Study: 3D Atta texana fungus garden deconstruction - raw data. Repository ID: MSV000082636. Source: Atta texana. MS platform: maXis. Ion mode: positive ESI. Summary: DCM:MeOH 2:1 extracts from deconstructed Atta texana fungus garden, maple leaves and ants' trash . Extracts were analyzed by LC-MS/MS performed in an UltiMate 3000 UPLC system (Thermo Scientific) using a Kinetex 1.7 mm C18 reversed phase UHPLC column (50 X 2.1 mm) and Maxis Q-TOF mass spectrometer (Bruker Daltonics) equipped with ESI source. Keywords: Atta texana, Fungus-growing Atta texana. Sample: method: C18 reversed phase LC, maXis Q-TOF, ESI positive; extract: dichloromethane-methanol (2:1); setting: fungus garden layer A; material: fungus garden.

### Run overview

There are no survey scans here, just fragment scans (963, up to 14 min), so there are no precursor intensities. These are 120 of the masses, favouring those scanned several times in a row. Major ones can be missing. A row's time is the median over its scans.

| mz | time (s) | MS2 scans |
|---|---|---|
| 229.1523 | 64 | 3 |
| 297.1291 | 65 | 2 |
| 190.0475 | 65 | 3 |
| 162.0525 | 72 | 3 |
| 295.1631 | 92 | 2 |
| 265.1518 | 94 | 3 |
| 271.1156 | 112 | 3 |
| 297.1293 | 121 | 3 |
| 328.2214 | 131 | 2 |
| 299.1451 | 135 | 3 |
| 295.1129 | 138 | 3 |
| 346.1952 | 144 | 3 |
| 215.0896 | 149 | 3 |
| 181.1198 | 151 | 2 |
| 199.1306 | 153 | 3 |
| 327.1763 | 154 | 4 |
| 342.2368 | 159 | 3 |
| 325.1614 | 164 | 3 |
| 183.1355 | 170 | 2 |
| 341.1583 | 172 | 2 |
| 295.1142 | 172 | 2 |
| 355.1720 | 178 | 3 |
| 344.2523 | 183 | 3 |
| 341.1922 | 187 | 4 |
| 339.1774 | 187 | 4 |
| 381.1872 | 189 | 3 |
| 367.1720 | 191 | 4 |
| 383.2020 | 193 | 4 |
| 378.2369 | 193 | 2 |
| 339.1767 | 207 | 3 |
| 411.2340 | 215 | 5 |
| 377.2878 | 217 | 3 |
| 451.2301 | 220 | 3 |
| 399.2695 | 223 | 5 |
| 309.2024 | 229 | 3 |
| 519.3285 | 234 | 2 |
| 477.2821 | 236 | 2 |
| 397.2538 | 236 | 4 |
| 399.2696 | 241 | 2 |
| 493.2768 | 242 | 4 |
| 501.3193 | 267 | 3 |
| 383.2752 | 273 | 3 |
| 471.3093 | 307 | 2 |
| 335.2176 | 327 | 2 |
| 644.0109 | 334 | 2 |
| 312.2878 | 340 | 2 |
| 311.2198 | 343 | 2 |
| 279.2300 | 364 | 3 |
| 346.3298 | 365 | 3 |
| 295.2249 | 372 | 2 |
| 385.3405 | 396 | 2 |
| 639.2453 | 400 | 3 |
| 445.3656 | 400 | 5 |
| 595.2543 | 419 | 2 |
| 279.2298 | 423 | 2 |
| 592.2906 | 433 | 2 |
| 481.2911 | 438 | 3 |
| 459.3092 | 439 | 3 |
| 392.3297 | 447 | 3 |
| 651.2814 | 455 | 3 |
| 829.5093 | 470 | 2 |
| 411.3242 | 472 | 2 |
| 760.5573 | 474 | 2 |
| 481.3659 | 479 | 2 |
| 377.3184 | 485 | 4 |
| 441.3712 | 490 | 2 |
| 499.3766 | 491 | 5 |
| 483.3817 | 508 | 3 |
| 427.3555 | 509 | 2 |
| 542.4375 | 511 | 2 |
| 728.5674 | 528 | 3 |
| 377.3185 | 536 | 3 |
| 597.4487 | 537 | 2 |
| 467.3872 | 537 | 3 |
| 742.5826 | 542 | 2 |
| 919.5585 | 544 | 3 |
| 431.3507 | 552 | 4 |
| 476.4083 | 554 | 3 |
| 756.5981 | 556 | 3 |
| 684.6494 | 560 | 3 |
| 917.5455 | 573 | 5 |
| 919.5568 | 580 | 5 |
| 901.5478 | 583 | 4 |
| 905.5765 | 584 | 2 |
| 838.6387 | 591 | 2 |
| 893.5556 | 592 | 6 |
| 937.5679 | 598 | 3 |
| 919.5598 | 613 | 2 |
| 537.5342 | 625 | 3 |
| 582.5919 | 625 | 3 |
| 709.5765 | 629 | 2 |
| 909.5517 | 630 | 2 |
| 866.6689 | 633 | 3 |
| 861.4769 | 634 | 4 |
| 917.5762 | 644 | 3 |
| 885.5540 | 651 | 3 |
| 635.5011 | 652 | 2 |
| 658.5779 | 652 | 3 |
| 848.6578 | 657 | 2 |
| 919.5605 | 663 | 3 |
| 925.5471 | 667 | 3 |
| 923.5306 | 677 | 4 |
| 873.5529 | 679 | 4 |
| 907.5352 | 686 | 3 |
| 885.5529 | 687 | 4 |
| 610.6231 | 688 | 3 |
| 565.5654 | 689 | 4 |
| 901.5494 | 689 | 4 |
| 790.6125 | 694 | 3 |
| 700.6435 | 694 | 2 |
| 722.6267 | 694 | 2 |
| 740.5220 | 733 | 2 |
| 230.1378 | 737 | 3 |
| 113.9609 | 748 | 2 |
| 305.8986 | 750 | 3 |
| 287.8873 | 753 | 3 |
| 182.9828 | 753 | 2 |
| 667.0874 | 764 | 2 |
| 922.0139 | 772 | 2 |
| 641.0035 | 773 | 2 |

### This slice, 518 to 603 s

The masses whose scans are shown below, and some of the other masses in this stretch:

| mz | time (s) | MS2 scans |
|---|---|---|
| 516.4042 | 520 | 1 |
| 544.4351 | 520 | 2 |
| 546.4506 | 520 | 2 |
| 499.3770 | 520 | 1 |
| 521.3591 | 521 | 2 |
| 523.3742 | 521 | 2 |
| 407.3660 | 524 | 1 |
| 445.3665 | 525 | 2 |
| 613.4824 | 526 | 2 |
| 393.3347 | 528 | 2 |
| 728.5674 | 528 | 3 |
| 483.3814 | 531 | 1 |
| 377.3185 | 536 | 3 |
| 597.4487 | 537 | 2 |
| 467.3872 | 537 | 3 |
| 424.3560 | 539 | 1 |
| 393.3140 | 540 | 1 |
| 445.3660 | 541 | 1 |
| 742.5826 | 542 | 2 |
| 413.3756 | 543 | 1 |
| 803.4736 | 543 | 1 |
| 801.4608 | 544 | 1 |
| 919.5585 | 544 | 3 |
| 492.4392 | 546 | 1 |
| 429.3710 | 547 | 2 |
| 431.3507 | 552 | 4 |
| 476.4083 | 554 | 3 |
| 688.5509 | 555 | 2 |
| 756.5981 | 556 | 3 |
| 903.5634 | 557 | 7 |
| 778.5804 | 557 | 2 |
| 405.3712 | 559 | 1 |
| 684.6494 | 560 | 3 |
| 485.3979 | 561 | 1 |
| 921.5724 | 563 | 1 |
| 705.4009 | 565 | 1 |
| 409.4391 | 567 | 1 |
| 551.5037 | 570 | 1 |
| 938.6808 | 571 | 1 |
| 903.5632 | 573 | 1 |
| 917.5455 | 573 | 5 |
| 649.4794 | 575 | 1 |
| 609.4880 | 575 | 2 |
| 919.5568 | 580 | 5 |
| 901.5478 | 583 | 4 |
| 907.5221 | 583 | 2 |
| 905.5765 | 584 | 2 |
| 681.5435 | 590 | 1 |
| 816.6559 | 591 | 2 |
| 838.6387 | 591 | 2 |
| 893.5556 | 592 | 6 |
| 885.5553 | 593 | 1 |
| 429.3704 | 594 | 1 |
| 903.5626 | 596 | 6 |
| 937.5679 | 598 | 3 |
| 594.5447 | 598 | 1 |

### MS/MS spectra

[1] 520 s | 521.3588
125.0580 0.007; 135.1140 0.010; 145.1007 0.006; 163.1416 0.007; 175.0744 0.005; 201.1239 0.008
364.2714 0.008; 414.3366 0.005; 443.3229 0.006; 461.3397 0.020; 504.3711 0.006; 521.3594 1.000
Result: Likely formula C32H50O4 ([M+Na]+, ion C32H50NaO4+). Estimated probability 0.87.
Annotated peaks:
- 125.0580 = C5H10NaO2+
- 145.1007 = C11H13+
- 175.0744 = C11H11O2+
- 201.1239 = C12H18NaO+
- 461.3397 = C30H46NaO2+ (loss of C2H4O2)
- 521.3594 = precursor
Ranked candidates for C32H50O4 [M+Na]+:
- CC(=O)OC1CCC2(C)C(CCC3(C)C2CC=C2C4CC(C)(C)CCC4(C)CCC23C)C1(C)C(=O)O (0.44)
- CC(=O)OC=C(CCC(C)C1CC=C2C3=C(C(O)CC21C)C1(C)CCC(O)C(C)(C)C1CC3)C(C)C (0.04)
- not listed (0.52)

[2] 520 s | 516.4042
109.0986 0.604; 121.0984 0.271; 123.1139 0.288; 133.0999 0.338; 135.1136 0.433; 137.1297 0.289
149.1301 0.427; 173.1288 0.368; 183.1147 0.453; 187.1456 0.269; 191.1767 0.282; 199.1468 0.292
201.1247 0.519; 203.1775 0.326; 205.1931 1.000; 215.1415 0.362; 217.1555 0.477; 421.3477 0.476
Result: Appears at about the same time as scan 1, and together they fit one molecule, C32H50O4, as [M+Na]+ there and [M+NH4]+ here. So this ion is probably C32H54NO4+.

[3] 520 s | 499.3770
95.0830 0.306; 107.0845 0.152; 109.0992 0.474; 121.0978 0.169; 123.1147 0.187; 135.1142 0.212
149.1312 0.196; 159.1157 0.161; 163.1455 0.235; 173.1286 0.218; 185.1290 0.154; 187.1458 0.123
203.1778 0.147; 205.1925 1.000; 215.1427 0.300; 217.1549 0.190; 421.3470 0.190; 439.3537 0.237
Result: Elutes with scan 1, and together they fit one molecule, C32H50O4, as [M+Na]+ there and [M+H]+ here. The ion is then C32H51O4+.

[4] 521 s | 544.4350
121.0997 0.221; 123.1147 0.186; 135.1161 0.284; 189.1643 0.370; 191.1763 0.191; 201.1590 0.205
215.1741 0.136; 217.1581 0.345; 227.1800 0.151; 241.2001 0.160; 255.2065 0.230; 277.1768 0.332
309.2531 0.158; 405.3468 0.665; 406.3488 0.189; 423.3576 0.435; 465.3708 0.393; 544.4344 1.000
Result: Best ion formula, uncertain: C34H58NO4+. Some main peaks are unassigned, so the spectrum may be mixed.

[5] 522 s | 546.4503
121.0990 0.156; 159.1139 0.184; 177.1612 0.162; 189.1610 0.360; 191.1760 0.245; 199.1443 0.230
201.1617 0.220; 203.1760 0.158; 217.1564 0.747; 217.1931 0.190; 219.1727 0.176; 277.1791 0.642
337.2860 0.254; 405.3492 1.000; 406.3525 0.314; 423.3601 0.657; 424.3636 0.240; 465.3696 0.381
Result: Best ion formula, uncertain: C34H60NO4+. A better scan would help confirm this. Some main peaks are unassigned, so the spectrum may be mixed.

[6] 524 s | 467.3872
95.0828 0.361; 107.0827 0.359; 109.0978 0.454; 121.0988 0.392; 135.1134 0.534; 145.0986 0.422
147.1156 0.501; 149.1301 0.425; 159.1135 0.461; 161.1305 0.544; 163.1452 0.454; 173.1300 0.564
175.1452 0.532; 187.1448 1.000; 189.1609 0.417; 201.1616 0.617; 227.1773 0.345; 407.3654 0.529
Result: Ion formula C32H51O2+; adduct and structure open. Some main peaks are unassigned, so the spectrum may be mixed.

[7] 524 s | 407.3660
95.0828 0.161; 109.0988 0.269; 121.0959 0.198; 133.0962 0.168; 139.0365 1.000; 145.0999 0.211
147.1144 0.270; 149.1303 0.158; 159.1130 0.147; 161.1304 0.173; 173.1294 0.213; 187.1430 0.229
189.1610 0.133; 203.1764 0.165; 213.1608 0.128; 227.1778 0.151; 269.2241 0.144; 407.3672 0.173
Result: Ion formula C30H47+; adduct and structure open. A better scan would help confirm this. Some main peaks are unassigned, so the spectrum may be mixed.

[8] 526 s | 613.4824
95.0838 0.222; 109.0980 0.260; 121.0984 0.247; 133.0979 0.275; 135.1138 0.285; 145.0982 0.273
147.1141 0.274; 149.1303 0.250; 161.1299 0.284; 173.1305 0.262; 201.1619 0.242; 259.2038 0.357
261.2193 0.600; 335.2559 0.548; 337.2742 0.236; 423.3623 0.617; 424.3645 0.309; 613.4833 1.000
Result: Ion formula C39H65O5+; adduct and structure open. A better scan would help confirm this. Some main peaks are unassigned, so the spectrum may be mixed.

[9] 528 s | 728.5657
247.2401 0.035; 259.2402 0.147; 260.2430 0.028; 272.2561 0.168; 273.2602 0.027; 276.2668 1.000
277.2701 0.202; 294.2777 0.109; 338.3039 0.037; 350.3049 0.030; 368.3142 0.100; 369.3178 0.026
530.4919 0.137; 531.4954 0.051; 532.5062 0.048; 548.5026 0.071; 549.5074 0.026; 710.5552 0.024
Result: Ion formula C41H78NO9+; adduct and structure open. A better scan would help confirm this.

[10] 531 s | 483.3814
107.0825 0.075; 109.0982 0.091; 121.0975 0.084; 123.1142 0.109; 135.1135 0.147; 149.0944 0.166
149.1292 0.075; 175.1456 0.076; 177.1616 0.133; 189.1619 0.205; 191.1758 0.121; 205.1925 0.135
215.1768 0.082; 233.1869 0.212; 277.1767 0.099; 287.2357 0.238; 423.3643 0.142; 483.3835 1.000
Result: Best ion formula, uncertain: C32H51O3+. A better scan would help confirm this.

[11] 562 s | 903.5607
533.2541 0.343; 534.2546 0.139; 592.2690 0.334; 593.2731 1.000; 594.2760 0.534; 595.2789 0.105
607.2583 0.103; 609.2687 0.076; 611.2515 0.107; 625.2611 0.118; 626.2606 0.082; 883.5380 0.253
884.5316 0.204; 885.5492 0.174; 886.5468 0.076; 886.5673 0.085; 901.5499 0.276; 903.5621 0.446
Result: Likely formula C55H74N4O7 ([M+H]+, ion C55H75N4O7+). Estimated probability 0.93. Class: Tetrapyrroles and derivatives.
Annotated peaks:
- 592.2690 = C37H38NO6+
- 593.2731 = C35H37N4O5+
- 607.2583 = C37H37NO7+•
- 609.2687 = C35H37N4O6+
- 611.2515 = C34H35N4O7+
- 885.5492 = C55H73N4O6+ (loss of H2O)
- 903.5621 = precursor

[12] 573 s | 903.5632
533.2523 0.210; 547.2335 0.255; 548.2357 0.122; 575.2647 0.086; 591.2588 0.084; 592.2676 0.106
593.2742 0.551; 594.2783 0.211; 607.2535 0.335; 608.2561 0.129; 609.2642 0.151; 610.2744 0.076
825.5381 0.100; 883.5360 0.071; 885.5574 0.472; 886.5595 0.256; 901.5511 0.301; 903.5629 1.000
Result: Likely formula C55H74N4O7 ([M+H]+, ion C55H75N4O7+). Estimated probability 0.80. Class: Tetrapyrroles and derivatives.
Annotated peaks:
- 547.2335 = C33H31N4O4+
- 575.2647 = C35H35N4O4+
- 591.2588 = C35H35N4O5+
- 592.2676 = C37H38NO6+
- 593.2742 = C35H37N4O5+
- 607.2535 = C35H35N4O6+
- 825.5381 = C51H73N2O7+ (loss of C4H2N2)
- 886.5595 = C55H74N4O6+•
- 903.5629 = precursor

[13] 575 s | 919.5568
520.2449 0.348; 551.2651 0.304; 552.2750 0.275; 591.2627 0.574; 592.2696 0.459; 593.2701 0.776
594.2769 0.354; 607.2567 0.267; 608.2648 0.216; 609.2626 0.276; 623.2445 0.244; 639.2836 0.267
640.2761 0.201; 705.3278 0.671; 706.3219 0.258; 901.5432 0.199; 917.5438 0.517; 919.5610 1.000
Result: Likely formula C55H74N4O8 ([M+H]+, ion C55H75N4O8+). A better scan would help confirm this. Estimated probability 0.71.
Annotated peaks:
- 520.2449 = C29H34N3O6+
- 552.2750 = C35H38NO5+
- 591.2627 = C35H35N4O5+
- 592.2696 = C37H38NO6+
- 593.2701 = C32H39N3O8+•
- 607.2567 = C35H35N4O6+
- 608.2648 = C37H38NO7+
- 639.2836 = C36H39N4O7+
- 640.2761 = C37H40N2O8+•
- 705.3278 = C41H45N4O7+
- 706.3219 = C42H46N2O8+•
- 901.5432 = C55H73N4O7+ (loss of H2O)
- 919.5610 = precursor

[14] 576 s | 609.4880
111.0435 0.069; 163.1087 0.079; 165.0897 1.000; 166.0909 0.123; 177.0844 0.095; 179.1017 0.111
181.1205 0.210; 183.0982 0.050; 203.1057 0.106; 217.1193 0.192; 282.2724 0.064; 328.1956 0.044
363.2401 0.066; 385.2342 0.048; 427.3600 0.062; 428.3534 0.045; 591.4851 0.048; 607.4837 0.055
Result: Best ion formula, uncertain: C40H65O4+. A better scan would help confirm this.

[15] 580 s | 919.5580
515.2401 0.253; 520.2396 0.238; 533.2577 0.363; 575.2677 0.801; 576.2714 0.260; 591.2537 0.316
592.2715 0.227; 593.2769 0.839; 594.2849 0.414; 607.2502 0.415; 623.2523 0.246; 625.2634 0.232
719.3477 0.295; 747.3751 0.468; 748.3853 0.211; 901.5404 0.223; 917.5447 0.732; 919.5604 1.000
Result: Best ion formula, uncertain: C55H75N4O8+. A better scan would help confirm this. Estimated probability 0.79.
Annotated peaks:
- 533.2577 = C26H37N4O8+
- 575.2677 = C35H35N4O4+
- 592.2715 = C37H38NO6+
- 593.2769 = C35H37N4O5+
- 594.2849 = C37H40NO6+
- 623.2523 = C35H35N4O7+
- 625.2634 = C35H37N4O7+
- 719.3477 = C44H49NO8+•
- 747.3751 = C44H51N4O7+ (loss of C11H24O)
- 748.3853 = C46H54NO8+ (loss of C9H21N3)
- 919.5604 = precursor

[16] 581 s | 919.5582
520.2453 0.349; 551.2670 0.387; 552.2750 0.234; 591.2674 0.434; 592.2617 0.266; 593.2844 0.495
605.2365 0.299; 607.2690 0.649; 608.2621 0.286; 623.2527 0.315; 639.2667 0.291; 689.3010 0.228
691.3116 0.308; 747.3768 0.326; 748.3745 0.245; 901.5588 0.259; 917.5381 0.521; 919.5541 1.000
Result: Best ion formula, uncertain: C55H75N4O8+. A better scan would help confirm this. Estimated probability 0.79.
Annotated peaks:
- 551.2670 = C33H35N4O4+
- 552.2750 = C35H38NO5+
- 591.2674 = C33H39N2O8+
- 593.2844 = C33H41N2O8+
- 605.2365 = C35H33N4O6+
- 607.2690 = C38H39O7+
- 608.2621 = C37H38NO7+
- 623.2527 = C35H35N4O7+
- 639.2667 = C37H39N2O8+
- 689.3010 = C42H43NO8+•
- 691.3116 = C40H43N4O7+
- 747.3768 = C44H51N4O7+ (loss of C11H24O)
- 748.3745 = C45H52N2O8+•
- 919.5541 = precursor

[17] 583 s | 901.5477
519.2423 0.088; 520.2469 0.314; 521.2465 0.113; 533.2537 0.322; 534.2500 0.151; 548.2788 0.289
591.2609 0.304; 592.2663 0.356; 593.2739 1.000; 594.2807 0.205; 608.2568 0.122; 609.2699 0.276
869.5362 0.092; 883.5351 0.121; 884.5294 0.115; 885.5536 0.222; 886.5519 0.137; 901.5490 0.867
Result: Elutes with scan 13, and together they fit one molecule, C55H74N4O8, as [M+H]+ there and [M+H-H2O]+ here. The ion is then C55H73N4O7+.
Annotated peaks:
- 520.2469 = C34H34NO4+
- 521.2465 = C38H33O2+
- 534.2500 = C31H36NO7+
- 548.2788 = C36H38NO4+
- 591.2609 = C35H35N4O5+
- 592.2663 = C37H38NO6+
- 593.2739 = C35H37N4O5+
- 594.2807 = C35H38N4O5+•
- 609.2699 = C35H37N4O6+
- 883.5351 = C55H71N4O6+ (loss of H2O)
- 901.5490 = precursor

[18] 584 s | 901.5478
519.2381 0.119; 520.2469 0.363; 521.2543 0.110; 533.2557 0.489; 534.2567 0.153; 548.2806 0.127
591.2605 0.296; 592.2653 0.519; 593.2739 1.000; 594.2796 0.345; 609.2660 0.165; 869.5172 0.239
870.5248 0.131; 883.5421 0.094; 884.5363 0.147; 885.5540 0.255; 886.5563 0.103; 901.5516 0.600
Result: Elutes with scan 13, and together they fit one molecule, C55H74N4O8, as [M+H]+ there and [M+H-H2O]+ here. So this ion is probably C55H73N4O7+.
Annotated peaks:
- 520.2469 = C34H34NO4+
- 548.2806 = C36H38NO4+
- 591.2605 = C35H35N4O5+
- 592.2653 = C35H36N4O5+•
- 593.2739 = C35H37N4O5+
- 869.5172 = C54H69N4O6+ (loss of CH4O)
- 870.5248 = C54H70N4O6+•
- 901.5516 = precursor

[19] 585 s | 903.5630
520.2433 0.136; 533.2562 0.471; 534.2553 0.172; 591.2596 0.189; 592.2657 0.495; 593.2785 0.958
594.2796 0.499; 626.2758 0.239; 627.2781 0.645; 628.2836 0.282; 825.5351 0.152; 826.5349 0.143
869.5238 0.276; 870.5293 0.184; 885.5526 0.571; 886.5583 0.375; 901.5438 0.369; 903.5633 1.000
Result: Likely formula C55H74N4O7 ([M+H]+, ion C55H75N4O7+). Estimated probability 0.90. Class: Tetrapyrroles and derivatives.
Annotated peaks:
- 520.2433 = C29H34N3O6+
- 533.2562 = C33H33N4O3+
- 591.2596 = C35H35N4O5+
- 592.2657 = C35H36N4O5+•
- 593.2785 = C37H39NO6+•
- 626.2758 = C35H38N4O7+•
- 627.2781 = C35H39N4O7+
- 826.5349 = C50H72N3O7+ (loss of C5H3N)
- 869.5238 = C54H69N4O6+
- 870.5293 = C54H70N4O6+•
- 885.5526 = C55H73N4O6+ (loss of H2O)
- 886.5583 = C55H74N4O6+•
- 903.5633 = precursor

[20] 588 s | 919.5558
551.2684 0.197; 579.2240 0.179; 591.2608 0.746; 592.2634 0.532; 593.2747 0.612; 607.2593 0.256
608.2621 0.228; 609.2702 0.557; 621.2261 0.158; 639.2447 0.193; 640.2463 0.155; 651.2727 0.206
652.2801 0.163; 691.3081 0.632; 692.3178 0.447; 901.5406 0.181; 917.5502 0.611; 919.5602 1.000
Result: Best ion formula, uncertain: C55H75N4O8+. Estimated probability 0.55.
Annotated peaks:
- 551.2684 = C35H37NO5+•
- 579.2240 = C33H31N4O6+
- 591.2608 = C35H35N4O5+
- 592.2634 = C32H38N3O8+
- 593.2747 = C35H37N4O5+
- 608.2621 = C37H38NO7+
- 609.2702 = C35H37N4O6+
- 639.2447 = C35H35N4O8+
- 651.2727 = C38H39N2O8+
- 652.2801 = C38H40N2O8+•
- 692.3178 = C42H46NO8+
- 919.5602 = precursor

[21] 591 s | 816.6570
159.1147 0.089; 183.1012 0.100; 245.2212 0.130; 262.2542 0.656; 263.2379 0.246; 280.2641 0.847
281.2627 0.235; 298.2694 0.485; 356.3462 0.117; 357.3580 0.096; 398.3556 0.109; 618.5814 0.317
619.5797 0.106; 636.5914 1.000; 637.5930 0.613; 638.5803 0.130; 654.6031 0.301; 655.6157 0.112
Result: A weak lead: HexCer 40:1;O4, C46H89NO10, [M+H]+. Estimated probability 0.64.
Annotated peaks:
- 183.1012 = C10H15O3+
- 263.2379 = C18H31O+
- 280.2641 = C18H34NO+
- 398.3556 = C28H46O+•
- 618.5814 = C40H76NO3+ (loss of C6H14O7)
- 619.5797 = C44H75O+
- 636.5914 = C40H78NO4+ (loss of C6H12O6)
- 637.5930 = C44H77O2+
- 654.6031 = C40H80NO5+ (loss of C6H10O5)

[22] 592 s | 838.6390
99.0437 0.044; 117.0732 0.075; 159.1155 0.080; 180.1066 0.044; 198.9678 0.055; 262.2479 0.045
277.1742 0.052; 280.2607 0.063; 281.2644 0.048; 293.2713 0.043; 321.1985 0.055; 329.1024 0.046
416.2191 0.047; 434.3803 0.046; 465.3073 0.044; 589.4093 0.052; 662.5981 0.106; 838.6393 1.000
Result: Comes out with scan 21, and the two masses fit one molecule, C46H89NO10, as [M+H]+ there and [M+Na]+ here. That would make the ion C46H89NNaO10+.

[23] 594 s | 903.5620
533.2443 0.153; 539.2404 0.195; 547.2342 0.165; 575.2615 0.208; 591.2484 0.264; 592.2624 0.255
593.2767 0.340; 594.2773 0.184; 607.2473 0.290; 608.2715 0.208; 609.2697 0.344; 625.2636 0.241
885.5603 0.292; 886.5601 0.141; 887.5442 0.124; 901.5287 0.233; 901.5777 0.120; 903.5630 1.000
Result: Best ion formula, uncertain: C55H75N4O7+. Estimated probability 0.58.
Annotated peaks:
- 533.2443 = C34H33N2O4+
- 539.2404 = C34H35O6+
- 547.2342 = C33H31N4O4+
- 575.2615 = C32H37N3O7+•
- 591.2484 = C36H35N2O6+
- 593.2767 = C35H37N4O5+
- 609.2697 = C35H37N4O6+
- 625.2636 = C35H37N4O7+
- 886.5601 = C55H74N4O6+•
- 887.5442 = C55H73N3O7+•
- 903.5630 = precursor

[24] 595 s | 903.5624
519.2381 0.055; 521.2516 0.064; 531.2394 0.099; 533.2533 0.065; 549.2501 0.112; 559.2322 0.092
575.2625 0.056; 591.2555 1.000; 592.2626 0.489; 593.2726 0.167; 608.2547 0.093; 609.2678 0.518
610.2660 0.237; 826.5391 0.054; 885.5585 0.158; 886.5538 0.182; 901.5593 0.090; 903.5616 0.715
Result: Likely formula C55H74N4O7 ([M+H]+, ion C55H75N4O7+).

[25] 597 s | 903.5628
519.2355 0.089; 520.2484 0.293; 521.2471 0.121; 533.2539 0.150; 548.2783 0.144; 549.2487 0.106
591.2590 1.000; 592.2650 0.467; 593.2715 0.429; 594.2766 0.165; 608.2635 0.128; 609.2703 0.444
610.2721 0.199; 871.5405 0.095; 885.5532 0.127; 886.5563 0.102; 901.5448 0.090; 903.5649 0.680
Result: Likely formula C55H74N4O7 ([M+H]+, ion C55H75N4O7+). Estimated probability 0.87. Class: Tetrapyrroles and derivatives.
Annotated peaks:
- 519.2355 = C31H35O7+
- 520.2484 = C34H34NO4+
- 548.2783 = C36H38NO4+
- 549.2487 = C33H33N4O4+
- 591.2590 = C35H35N4O5+
- 608.2635 = C37H38NO7+
- 609.2703 = C35H37N4O6+
- 871.5405 = C54H71N4O6+ (loss of CH4O)
- 885.5532 = C55H73N4O6+ (loss of H2O)
- 886.5563 = C55H74N4O6+•
- 903.5649 = precursor

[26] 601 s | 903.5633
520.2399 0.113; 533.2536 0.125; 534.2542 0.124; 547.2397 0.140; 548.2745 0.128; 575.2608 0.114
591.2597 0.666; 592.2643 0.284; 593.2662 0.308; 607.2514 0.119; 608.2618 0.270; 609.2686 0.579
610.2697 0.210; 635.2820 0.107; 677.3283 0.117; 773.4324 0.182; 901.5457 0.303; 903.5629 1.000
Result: Likely formula C55H74N4O7 ([M+H]+, ion C55H75N4O7+). Estimated probability 0.80.
Annotated peaks:
- 548.2745 = C31H38N3O6+
- 575.2608 = C32H37N3O7+•
- 591.2597 = C35H35N4O5+
- 593.2662 = C36H37N2O6+
- 607.2514 = C35H35N4O6+
- 608.2618 = C37H38NO7+
- 609.2686 = C35H37N4O6+
- 903.5629 = precursor

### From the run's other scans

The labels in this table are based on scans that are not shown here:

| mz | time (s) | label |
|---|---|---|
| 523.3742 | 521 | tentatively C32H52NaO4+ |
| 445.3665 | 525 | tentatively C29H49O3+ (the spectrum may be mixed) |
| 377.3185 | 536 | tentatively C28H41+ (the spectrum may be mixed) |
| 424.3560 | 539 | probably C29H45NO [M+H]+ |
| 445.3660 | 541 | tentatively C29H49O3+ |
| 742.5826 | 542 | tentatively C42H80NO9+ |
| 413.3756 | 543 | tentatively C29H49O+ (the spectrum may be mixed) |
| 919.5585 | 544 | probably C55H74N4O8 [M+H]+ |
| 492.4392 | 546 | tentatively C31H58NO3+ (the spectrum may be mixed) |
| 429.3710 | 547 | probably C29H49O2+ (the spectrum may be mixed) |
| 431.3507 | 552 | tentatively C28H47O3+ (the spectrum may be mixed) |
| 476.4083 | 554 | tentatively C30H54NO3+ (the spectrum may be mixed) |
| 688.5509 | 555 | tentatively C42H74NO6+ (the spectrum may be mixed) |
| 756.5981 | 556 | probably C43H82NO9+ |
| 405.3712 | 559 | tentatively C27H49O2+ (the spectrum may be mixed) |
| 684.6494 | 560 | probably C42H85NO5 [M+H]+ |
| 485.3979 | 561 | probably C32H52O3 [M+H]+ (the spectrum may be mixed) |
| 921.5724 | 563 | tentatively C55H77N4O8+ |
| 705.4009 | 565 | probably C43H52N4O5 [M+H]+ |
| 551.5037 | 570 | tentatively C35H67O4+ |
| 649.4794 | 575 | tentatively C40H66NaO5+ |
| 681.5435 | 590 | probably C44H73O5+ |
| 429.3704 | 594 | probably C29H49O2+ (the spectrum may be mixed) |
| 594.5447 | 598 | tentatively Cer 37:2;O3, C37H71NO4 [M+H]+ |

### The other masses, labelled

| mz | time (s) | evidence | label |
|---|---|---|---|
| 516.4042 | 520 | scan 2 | tentatively C32H54NO4+ (the spectrum may be mixed) |
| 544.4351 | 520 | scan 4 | tentatively C34H58NO4+ (the spectrum may be mixed) |
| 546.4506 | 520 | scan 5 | tentatively C34H60NO4+ (the spectrum may be mixed) |
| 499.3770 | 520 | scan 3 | probably C32H51O4+ (the spectrum may be mixed) |
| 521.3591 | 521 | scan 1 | probably C32H50O4 [M+Na]+ |
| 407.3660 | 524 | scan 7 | probably C30H47+ (the spectrum may be mixed) |
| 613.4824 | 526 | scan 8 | probably C39H65O5+ (the spectrum may be mixed) |
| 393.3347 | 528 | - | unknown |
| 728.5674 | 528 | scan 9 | probably C41H78NO9+ |
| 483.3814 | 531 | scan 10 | tentatively C32H51O3+ |
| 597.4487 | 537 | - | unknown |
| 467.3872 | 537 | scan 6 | probably C32H51O2+ (the spectrum may be mixed) |
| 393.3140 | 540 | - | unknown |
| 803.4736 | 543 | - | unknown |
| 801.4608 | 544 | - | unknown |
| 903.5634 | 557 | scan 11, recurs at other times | probably C55H74N4O7 [M+H]+ (perhaps background, or a peak's tail) |
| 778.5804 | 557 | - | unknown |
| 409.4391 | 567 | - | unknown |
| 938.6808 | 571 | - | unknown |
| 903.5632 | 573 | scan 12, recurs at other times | probably C55H74N4O7 [M+H]+ (perhaps background, or a peak's tail) |
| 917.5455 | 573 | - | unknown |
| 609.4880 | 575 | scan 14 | tentatively C40H65O4+ |
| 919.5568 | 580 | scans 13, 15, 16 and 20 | probably C55H74N4O8 [M+H]+ |
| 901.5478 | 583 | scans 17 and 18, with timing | probably [M+H-H2O]+ of the molecule that gives 919.5568 (C55H74N4O8) |
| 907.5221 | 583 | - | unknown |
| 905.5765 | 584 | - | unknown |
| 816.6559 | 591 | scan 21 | tentatively HexCer 40:1;O4, C46H89NO10 [M+H]+ |
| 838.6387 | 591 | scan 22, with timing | probably [M+Na]+ of the molecule that gives 816.6559 (tentatively HexCer 40:1;O4) |
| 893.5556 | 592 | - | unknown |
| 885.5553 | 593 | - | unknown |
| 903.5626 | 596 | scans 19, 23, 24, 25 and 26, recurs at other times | probably C55H74N4O7 [M+H]+ (perhaps background, or a peak's tail) |
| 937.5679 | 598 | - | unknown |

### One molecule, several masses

- At 580 s, 2 masses probably come from one molecule, C55H74N4O8: 919.5568 [M+H]+ and 901.5478 [M+H-H2O]+.
- At 591 s, 2 masses probably come from one molecule, tentatively HexCer 40:1;O4 (C46H89NO10): 816.6559 [M+H]+ and 838.6387 [M+Na]+.